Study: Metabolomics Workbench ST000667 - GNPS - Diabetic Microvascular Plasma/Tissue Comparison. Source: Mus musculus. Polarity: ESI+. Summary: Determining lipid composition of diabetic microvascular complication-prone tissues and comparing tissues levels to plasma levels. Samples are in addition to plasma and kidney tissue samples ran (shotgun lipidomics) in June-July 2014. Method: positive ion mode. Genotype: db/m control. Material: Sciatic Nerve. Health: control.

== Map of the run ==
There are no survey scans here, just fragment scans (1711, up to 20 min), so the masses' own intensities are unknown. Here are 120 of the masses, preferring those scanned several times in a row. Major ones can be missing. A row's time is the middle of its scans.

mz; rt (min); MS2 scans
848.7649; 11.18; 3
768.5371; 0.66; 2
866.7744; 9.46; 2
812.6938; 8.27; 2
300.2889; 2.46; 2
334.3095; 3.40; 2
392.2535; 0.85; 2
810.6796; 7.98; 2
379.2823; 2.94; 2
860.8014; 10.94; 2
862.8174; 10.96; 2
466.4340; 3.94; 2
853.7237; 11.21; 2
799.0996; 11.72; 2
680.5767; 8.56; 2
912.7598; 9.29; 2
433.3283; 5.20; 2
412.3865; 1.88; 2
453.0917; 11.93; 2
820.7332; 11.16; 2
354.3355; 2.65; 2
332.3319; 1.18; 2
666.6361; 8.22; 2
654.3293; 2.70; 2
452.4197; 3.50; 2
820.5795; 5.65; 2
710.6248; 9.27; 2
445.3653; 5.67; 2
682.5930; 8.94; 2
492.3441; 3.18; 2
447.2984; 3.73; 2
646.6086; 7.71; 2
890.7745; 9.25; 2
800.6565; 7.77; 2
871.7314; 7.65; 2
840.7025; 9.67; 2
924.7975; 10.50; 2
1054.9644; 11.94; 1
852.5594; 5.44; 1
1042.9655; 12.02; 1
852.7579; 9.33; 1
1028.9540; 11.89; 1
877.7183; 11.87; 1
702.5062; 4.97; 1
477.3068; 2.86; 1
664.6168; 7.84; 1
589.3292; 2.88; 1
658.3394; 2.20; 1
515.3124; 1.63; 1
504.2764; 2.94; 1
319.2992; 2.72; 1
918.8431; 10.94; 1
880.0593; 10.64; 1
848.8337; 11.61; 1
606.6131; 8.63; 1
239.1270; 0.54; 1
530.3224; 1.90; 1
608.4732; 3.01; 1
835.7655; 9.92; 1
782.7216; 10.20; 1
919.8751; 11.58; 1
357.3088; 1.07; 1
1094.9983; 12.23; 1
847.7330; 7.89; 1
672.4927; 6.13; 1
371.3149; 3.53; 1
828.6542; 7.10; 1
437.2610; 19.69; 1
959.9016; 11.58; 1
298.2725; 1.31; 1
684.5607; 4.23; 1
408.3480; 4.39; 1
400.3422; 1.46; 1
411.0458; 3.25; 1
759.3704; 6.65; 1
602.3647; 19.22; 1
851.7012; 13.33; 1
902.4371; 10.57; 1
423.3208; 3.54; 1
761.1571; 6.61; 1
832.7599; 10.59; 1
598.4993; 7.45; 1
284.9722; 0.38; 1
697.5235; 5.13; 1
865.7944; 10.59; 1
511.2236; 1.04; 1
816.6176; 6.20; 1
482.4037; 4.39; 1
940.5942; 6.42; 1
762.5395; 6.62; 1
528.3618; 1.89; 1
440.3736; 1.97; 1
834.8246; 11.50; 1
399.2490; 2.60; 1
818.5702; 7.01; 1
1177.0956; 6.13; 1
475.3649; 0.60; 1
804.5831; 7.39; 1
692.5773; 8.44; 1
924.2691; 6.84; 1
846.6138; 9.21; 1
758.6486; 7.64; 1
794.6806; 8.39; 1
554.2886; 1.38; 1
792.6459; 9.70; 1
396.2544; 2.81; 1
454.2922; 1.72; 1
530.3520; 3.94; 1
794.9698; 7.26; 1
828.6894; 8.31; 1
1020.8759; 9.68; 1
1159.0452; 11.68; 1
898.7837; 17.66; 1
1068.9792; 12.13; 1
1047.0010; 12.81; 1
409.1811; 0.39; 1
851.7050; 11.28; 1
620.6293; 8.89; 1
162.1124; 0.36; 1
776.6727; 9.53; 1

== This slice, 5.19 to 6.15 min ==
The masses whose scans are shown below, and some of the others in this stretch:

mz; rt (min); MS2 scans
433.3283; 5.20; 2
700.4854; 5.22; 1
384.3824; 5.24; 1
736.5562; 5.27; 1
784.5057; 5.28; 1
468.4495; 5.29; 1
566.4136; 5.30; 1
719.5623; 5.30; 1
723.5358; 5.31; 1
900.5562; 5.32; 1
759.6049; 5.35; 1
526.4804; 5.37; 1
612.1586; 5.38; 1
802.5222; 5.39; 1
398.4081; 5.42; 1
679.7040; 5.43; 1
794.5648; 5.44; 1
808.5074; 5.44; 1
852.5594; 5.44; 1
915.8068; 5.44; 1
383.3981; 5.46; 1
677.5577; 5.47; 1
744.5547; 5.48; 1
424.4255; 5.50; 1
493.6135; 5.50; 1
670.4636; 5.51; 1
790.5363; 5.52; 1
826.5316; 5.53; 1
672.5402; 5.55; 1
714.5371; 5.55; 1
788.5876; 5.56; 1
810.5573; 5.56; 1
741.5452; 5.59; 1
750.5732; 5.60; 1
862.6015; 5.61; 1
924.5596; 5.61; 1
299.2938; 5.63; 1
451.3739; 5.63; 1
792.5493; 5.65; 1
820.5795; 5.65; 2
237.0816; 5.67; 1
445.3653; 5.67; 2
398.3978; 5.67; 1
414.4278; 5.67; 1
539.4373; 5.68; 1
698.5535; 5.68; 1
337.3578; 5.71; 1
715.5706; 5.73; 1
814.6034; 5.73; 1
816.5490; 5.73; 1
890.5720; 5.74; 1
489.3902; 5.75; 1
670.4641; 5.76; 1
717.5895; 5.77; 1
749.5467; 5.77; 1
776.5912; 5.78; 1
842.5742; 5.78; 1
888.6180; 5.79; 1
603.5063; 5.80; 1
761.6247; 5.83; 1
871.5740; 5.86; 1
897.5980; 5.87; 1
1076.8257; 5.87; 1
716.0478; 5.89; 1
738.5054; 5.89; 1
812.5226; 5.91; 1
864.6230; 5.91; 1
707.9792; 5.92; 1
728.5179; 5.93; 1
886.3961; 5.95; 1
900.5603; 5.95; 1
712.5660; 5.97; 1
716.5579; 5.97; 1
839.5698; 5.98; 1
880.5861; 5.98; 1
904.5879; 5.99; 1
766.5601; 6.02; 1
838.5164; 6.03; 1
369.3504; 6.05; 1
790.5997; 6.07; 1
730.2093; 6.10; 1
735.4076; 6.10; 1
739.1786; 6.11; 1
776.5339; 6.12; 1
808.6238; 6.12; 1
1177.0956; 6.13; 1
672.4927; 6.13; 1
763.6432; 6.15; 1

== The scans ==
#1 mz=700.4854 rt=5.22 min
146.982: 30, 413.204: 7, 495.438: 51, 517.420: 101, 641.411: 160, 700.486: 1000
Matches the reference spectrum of PC 28:0: C36H72NO8P, ion [M+Na]+. Only the total of carbons and double bonds is known. Belongs to phosphatidylcholine.
Annotated peaks: 146.982 = C2H5NaO4P+; 495.438 = C29H60NaO4+; 700.486 = C36H72NNaO8P+ (precursor)

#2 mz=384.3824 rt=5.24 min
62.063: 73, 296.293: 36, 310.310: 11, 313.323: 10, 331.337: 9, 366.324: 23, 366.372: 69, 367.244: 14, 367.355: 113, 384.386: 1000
Best ion formula, uncertain: C24H50NO2+. The call may need more than this one scan.

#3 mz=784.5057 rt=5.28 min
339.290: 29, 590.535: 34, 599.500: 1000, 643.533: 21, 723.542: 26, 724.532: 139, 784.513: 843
phosphatidylserine; PS 36:4; C42H74NO10P; [M+H]+.

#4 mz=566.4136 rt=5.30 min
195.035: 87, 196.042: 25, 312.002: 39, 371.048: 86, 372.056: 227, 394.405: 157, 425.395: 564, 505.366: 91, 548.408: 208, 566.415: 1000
[M+H]+ of LPE 24:0, C29H60NO7P (rule-based lipid annotation).
Annotated peaks: 394.405 = C26H52NO+; 505.366 = C27H54O6P+; 548.408 = C29H59NO6P+; 566.415 = C29H61NO7P+ (precursor)

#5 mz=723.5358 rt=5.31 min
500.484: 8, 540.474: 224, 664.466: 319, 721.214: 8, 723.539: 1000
A weak lead: SM 34:2;O2, C39H77N2O6P, [M+Na]+. (p = 0.56).
Annotated peaks: 664.466 = C36H68NNaO6P+; 723.539 = C39H77N2NaO6P+ (precursor)

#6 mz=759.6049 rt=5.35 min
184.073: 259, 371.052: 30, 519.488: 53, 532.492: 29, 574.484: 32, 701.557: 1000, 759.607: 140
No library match. Tentative formulas, best first: C42H83N2O9+, score 0.13.

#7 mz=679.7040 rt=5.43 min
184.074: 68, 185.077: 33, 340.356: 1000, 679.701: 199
Best ion formula, uncertain: C44H91N2O2+. (p = 0.58).
Annotated peaks: 340.356 = C22H46NO+

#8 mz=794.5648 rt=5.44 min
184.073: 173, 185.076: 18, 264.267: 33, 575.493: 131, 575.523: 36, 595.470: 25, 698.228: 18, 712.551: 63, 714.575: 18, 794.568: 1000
The ion is C45H81NO8P+. (p = 0.99). Likely class: Glycerophospholipids.
Annotated peaks: 184.073 = C5H15NO4P+; 264.267 = C18H34N+; 794.568 = C45H81NO8P+ (precursor)

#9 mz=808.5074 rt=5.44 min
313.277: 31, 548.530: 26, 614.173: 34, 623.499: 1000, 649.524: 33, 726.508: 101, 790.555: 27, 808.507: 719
Lipid: PS 38:6 (C44H74NO10P, [M+H]+).
Annotated peaks: 726.508 = C40H73NO8P+; 808.507 = C44H75NO10P+ (precursor)

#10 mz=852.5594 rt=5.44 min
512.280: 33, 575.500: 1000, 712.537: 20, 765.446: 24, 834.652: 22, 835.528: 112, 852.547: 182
phosphatidylinositol; PI 34:2; C43H79O13P; [M+NH4]+. Sum composition; the individual chains are not resolved.

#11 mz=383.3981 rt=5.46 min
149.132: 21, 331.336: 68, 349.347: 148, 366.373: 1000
The ion is C24H51N2O+. (p = 0.98).
Annotated peaks: 366.373 = C24H48NO+

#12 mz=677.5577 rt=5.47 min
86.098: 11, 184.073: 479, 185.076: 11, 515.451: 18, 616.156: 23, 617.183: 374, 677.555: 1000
sphingomyelin; SM 32:0;O2; C37H77N2O6P; [M+H]+.
Annotated peaks: 184.073 = C5H15NO4P+; 677.555 = C37H78N2O6P+ (precursor)

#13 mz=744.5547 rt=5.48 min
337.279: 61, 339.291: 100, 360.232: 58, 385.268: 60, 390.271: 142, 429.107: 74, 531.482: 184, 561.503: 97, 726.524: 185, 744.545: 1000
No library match. Tentative formulas, best first: C41H79NO8P+, score 0.16.

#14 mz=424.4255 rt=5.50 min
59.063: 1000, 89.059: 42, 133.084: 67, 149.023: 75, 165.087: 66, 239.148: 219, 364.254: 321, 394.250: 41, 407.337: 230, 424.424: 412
Best ion formula, uncertain: C26H54N3O+. This ion alone may not settle the call. Some main peaks are unassigned, so the spectrum may be mixed.

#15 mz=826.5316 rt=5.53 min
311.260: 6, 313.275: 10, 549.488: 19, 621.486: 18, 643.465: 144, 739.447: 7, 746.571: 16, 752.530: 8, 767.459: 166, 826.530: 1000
Lipid PC 38:7 (C46H78NO8P, [M+Na]+); chains and positions are not fixed. (p = 0.92).
Annotated peaks: 313.275 = C19H37O3+; 746.571 = C46H77NNaO5+; 752.530 = C42H75NO8P+; 767.459 = C43H69NaO8P+; 826.530 = C46H78NNaO8P+ (precursor)

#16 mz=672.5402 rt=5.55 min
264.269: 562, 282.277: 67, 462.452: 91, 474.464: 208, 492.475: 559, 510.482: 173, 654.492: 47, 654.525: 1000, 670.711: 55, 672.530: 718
hexosylceramide; HexCer 18:1;O2/14:0; C38H73NO8; [M+H]+.
Annotated peaks: 264.269 = C18H34N+; 492.475 = C32H62NO2+; 510.482 = C36H62O+•

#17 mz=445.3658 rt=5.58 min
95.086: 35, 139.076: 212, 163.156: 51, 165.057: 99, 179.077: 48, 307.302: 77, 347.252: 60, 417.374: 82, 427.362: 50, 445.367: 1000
Best ion formula, uncertain: C29H49O3+.

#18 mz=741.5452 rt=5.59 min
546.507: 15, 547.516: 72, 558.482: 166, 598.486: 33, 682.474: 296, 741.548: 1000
Best ion formula, uncertain: C39H79N2NaO7P+.

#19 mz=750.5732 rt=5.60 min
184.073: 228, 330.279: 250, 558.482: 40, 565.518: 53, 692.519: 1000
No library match. Tentative formulas, best first: C44H81NO6P+, score 0.22.

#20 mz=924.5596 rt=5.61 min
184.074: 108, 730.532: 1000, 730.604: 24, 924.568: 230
Best ion formula, uncertain: C47H84NNaO13P+. This ion alone may not settle the call.

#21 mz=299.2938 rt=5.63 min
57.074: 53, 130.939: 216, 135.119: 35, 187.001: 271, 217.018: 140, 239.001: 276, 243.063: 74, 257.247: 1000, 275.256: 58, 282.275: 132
[M+H]+ of C19H38O2; a weak lead is Isopropyl palmitate, CCCCCCCCCCCCCCCC(=O)OC(C)C or something close to it.

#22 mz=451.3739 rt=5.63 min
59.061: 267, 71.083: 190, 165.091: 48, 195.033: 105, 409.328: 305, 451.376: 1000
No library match. Formula: undetermined. Neutral losses: C3H6 to 409.328. Low-mass fragments fit 59.061 C2H7N2+.

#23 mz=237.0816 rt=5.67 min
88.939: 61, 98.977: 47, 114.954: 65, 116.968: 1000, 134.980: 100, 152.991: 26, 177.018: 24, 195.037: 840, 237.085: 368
Likely inorganic or metal-containing ion. (p = 0.93)

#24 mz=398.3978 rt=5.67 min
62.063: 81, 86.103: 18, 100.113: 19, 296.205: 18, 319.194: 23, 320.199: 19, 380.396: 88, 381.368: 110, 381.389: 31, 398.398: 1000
Ion C25H52NO2+, likely [M+H]+ of C25H51NO2; structure open.

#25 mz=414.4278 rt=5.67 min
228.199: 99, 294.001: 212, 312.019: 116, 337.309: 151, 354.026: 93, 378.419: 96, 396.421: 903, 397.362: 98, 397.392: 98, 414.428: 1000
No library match. Tentative formulas, best first: C26H56NO2+, score 0.57. The first would be C26H55NO2 as [M+H]+. Neutral losses: H2O to 396.421.

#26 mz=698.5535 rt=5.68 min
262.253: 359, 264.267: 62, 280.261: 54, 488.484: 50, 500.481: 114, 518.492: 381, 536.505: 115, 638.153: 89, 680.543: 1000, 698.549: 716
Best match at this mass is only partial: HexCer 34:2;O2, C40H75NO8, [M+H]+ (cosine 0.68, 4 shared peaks). Tentative formulas, best first: C40H76NO8+, score 0.89. The first would be C40H75NO8 as [M+H]+. Assuming C40H76NO8+: assigned product ions: 680.543 C40H74NO7+, 536.505 C34H66NO3+, 518.492 C34H64NO2+, 488.484 C33H62NO+, 264.267 C18H34N+, 262.253 C18H32N+. Neutral losses: C6H10O5 to 536.505, C6H12O6 to 518.492.

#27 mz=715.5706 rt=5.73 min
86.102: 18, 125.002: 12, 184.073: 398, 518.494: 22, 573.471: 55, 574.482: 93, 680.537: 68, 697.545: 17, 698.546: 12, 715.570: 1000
Fragments are those of a sphingomyelin. Mass fits SM 35:2;O2, C40H79N2O6P, as [M+H]+.
Annotated peaks: 184.073 = C5H15NO4P+; 518.494 = C34H64NO2+; 680.537 = C40H75NO5P+; 715.570 = C40H80N2O6P+ (precursor)

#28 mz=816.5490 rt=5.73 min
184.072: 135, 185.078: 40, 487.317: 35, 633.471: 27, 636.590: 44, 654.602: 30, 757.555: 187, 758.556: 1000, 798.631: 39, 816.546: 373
Best ion formula, uncertain: C47H79NO8P+.

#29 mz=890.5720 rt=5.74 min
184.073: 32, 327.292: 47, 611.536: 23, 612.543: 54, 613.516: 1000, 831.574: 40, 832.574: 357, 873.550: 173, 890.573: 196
The ion is C46H85NO13P+. (p = 0.98). Likely class: Glycerophospholipids.
Annotated peaks: 831.574 = C45H84O11P+; 873.550 = C46H82O13P+; 890.573 = C46H85NO13P+ (precursor)

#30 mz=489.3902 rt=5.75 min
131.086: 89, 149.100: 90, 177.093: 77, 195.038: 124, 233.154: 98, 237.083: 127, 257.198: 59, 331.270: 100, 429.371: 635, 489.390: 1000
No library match. Formula: undetermined. Neutral losses: C2H4O2 to 429.371. Low-mass fragments fit 131.086 C10H11+.

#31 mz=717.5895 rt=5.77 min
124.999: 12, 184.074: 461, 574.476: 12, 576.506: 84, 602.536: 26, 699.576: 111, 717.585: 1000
Fragments are those of a sphingomyelin. Mass fits SM 35:1;O2, C40H81N2O6P, as [M+H]+. Sum composition; the individual chains are not resolved.
Annotated peaks: 184.074 = C5H15NO4P+; 699.576 = C40H80N2O5P+; 717.585 = C40H82N2O6P+ (precursor)

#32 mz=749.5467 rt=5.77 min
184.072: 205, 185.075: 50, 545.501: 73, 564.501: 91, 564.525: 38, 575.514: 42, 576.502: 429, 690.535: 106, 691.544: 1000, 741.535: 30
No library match. Tentative formulas, best first: C39H77N2O11+, score 0.16.

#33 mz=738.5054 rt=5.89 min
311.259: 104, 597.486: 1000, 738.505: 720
The ion is C41H73NO8P+.

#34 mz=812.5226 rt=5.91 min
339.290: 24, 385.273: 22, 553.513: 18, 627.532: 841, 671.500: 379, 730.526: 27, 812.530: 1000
Level 3: PE 42:10 | C47H74NO8P | [M+H]+.

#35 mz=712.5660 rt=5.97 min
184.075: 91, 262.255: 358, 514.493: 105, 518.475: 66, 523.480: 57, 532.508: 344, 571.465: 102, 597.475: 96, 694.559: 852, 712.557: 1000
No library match. Formula: undetermined. Neutral losses: H2O to 694.559, C6H12O6 to 532.508.

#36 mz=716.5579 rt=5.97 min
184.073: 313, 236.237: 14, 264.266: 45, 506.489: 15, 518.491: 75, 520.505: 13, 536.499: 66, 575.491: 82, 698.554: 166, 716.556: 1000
Level 3: PC O-32:2 | C40H78NO7P | [M+H]+.
Annotated peaks: 184.073 = C5H15NO4P+; 236.237 = C16H30N+; 518.491 = C34H64NO2+; 698.554 = C40H77NO6P+; 716.556 = C40H79NO7P+ (precursor)

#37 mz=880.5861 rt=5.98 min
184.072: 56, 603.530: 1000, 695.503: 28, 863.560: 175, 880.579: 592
Level 3: PI 36:2 | C45H83O13P | [M+NH4]+. Sum composition; the individual chains are not resolved.
Annotated peaks: 863.560 = C45H84O13P+

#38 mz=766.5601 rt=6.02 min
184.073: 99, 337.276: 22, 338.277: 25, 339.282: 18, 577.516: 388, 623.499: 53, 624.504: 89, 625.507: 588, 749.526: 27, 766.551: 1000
PG 34:1, C40H77O10P, [M+NH4]+; phosphatidylglycerol (or its isomer BMP) by its class-specific fragments.
Annotated peaks: 625.507 = C37H69O7+

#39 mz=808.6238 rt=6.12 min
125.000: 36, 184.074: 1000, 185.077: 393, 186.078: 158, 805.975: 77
Best ion formula, uncertain: C47H87NO7P+.
Annotated peaks: 184.074 = C5H15NO4P+

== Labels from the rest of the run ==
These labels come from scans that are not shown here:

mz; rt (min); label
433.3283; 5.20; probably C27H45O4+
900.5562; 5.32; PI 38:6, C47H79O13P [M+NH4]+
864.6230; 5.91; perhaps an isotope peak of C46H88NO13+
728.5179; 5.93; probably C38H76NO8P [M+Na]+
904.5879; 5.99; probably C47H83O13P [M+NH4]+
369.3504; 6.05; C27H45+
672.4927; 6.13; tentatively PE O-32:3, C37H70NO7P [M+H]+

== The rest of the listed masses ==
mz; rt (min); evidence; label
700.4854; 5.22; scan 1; putatively PC 28:0, C36H72NO8P [M+Na]+
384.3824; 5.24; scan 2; tentatively C24H50NO2+
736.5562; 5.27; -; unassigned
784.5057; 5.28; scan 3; PS 36:4, C42H74NO10P [M+H]+
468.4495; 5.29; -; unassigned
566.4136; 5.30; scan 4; LPE 24:0, C29H60NO7P [M+H]+
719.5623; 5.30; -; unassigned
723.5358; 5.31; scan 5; tentatively SM 34:2;O2, C39H77N2O6P [M+Na]+
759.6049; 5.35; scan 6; unassigned
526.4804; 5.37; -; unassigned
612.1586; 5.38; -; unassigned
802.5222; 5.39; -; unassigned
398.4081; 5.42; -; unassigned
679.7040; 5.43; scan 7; tentatively C44H91N2O2+
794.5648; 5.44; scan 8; C45H81NO8P+
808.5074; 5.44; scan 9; PS 38:6, C44H74NO10P [M+H]+
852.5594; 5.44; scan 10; PI 34:2, C43H79O13P [M+NH4]+
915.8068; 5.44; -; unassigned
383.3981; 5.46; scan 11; C24H51N2O+
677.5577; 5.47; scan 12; SM 32:0;O2, C37H77N2O6P [M+H]+
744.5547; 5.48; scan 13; unassigned
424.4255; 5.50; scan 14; tentatively C26H54N3O+ (the spectrum may be mixed)
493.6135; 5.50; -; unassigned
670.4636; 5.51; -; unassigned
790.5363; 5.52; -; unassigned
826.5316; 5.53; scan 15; PC 38:7, C46H78NO8P [M+Na]+
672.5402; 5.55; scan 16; HexCer 18:1;O2/14:0, C38H73NO8 [M+H]+
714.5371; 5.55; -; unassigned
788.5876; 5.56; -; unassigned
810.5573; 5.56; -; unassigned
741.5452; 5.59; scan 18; tentatively C39H79N2NaO7P+
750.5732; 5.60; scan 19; unassigned
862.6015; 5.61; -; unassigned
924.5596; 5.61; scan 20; tentatively C47H84NNaO13P+
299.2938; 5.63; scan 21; tentatively Isopropyl palmitate or an isomer, C19H38O2 [M+H]+, usually a lab contaminant
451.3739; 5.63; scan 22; unassigned
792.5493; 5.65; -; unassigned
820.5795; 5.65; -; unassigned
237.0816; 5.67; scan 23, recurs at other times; probably an inorganic or metal-containing ion (perhaps background, or a peak's tail)
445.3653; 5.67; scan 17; tentatively C29H49O3+
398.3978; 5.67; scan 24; probably C25H51NO2 [M+H]+
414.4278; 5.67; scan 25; unassigned
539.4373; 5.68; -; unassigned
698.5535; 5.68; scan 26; unassigned
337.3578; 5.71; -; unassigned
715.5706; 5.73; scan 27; SM 35:2;O2, C40H79N2O6P [M+H]+
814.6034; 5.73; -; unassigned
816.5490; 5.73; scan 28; tentatively C47H79NO8P+
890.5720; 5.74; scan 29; C46H85NO13P+
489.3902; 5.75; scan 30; unassigned
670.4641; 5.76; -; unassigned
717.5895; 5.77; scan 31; SM 35:1;O2, C40H81N2O6P [M+H]+
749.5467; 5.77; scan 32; unassigned
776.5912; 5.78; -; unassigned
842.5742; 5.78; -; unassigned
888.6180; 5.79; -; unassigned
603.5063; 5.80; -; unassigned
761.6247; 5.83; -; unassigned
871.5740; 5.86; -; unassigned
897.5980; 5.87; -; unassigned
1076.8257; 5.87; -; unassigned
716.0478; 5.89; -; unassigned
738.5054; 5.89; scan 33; probably C41H73NO8P+
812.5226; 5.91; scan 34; PE 42:10, C47H74NO8P [M+H]+
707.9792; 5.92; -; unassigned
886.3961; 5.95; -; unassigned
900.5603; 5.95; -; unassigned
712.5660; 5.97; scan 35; unassigned
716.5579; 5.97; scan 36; PC O-32:2, C40H78NO7P [M+H]+
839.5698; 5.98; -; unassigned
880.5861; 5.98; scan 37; PI 36:2, C45H83O13P [M+NH4]+
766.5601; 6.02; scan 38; PG 34:1 or its isomer BMP, C40H77O10P [M+NH4]+
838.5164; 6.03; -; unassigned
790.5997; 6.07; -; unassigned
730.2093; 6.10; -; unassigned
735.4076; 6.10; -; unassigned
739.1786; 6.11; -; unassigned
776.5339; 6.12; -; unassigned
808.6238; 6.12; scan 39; tentatively C47H87NO7P+
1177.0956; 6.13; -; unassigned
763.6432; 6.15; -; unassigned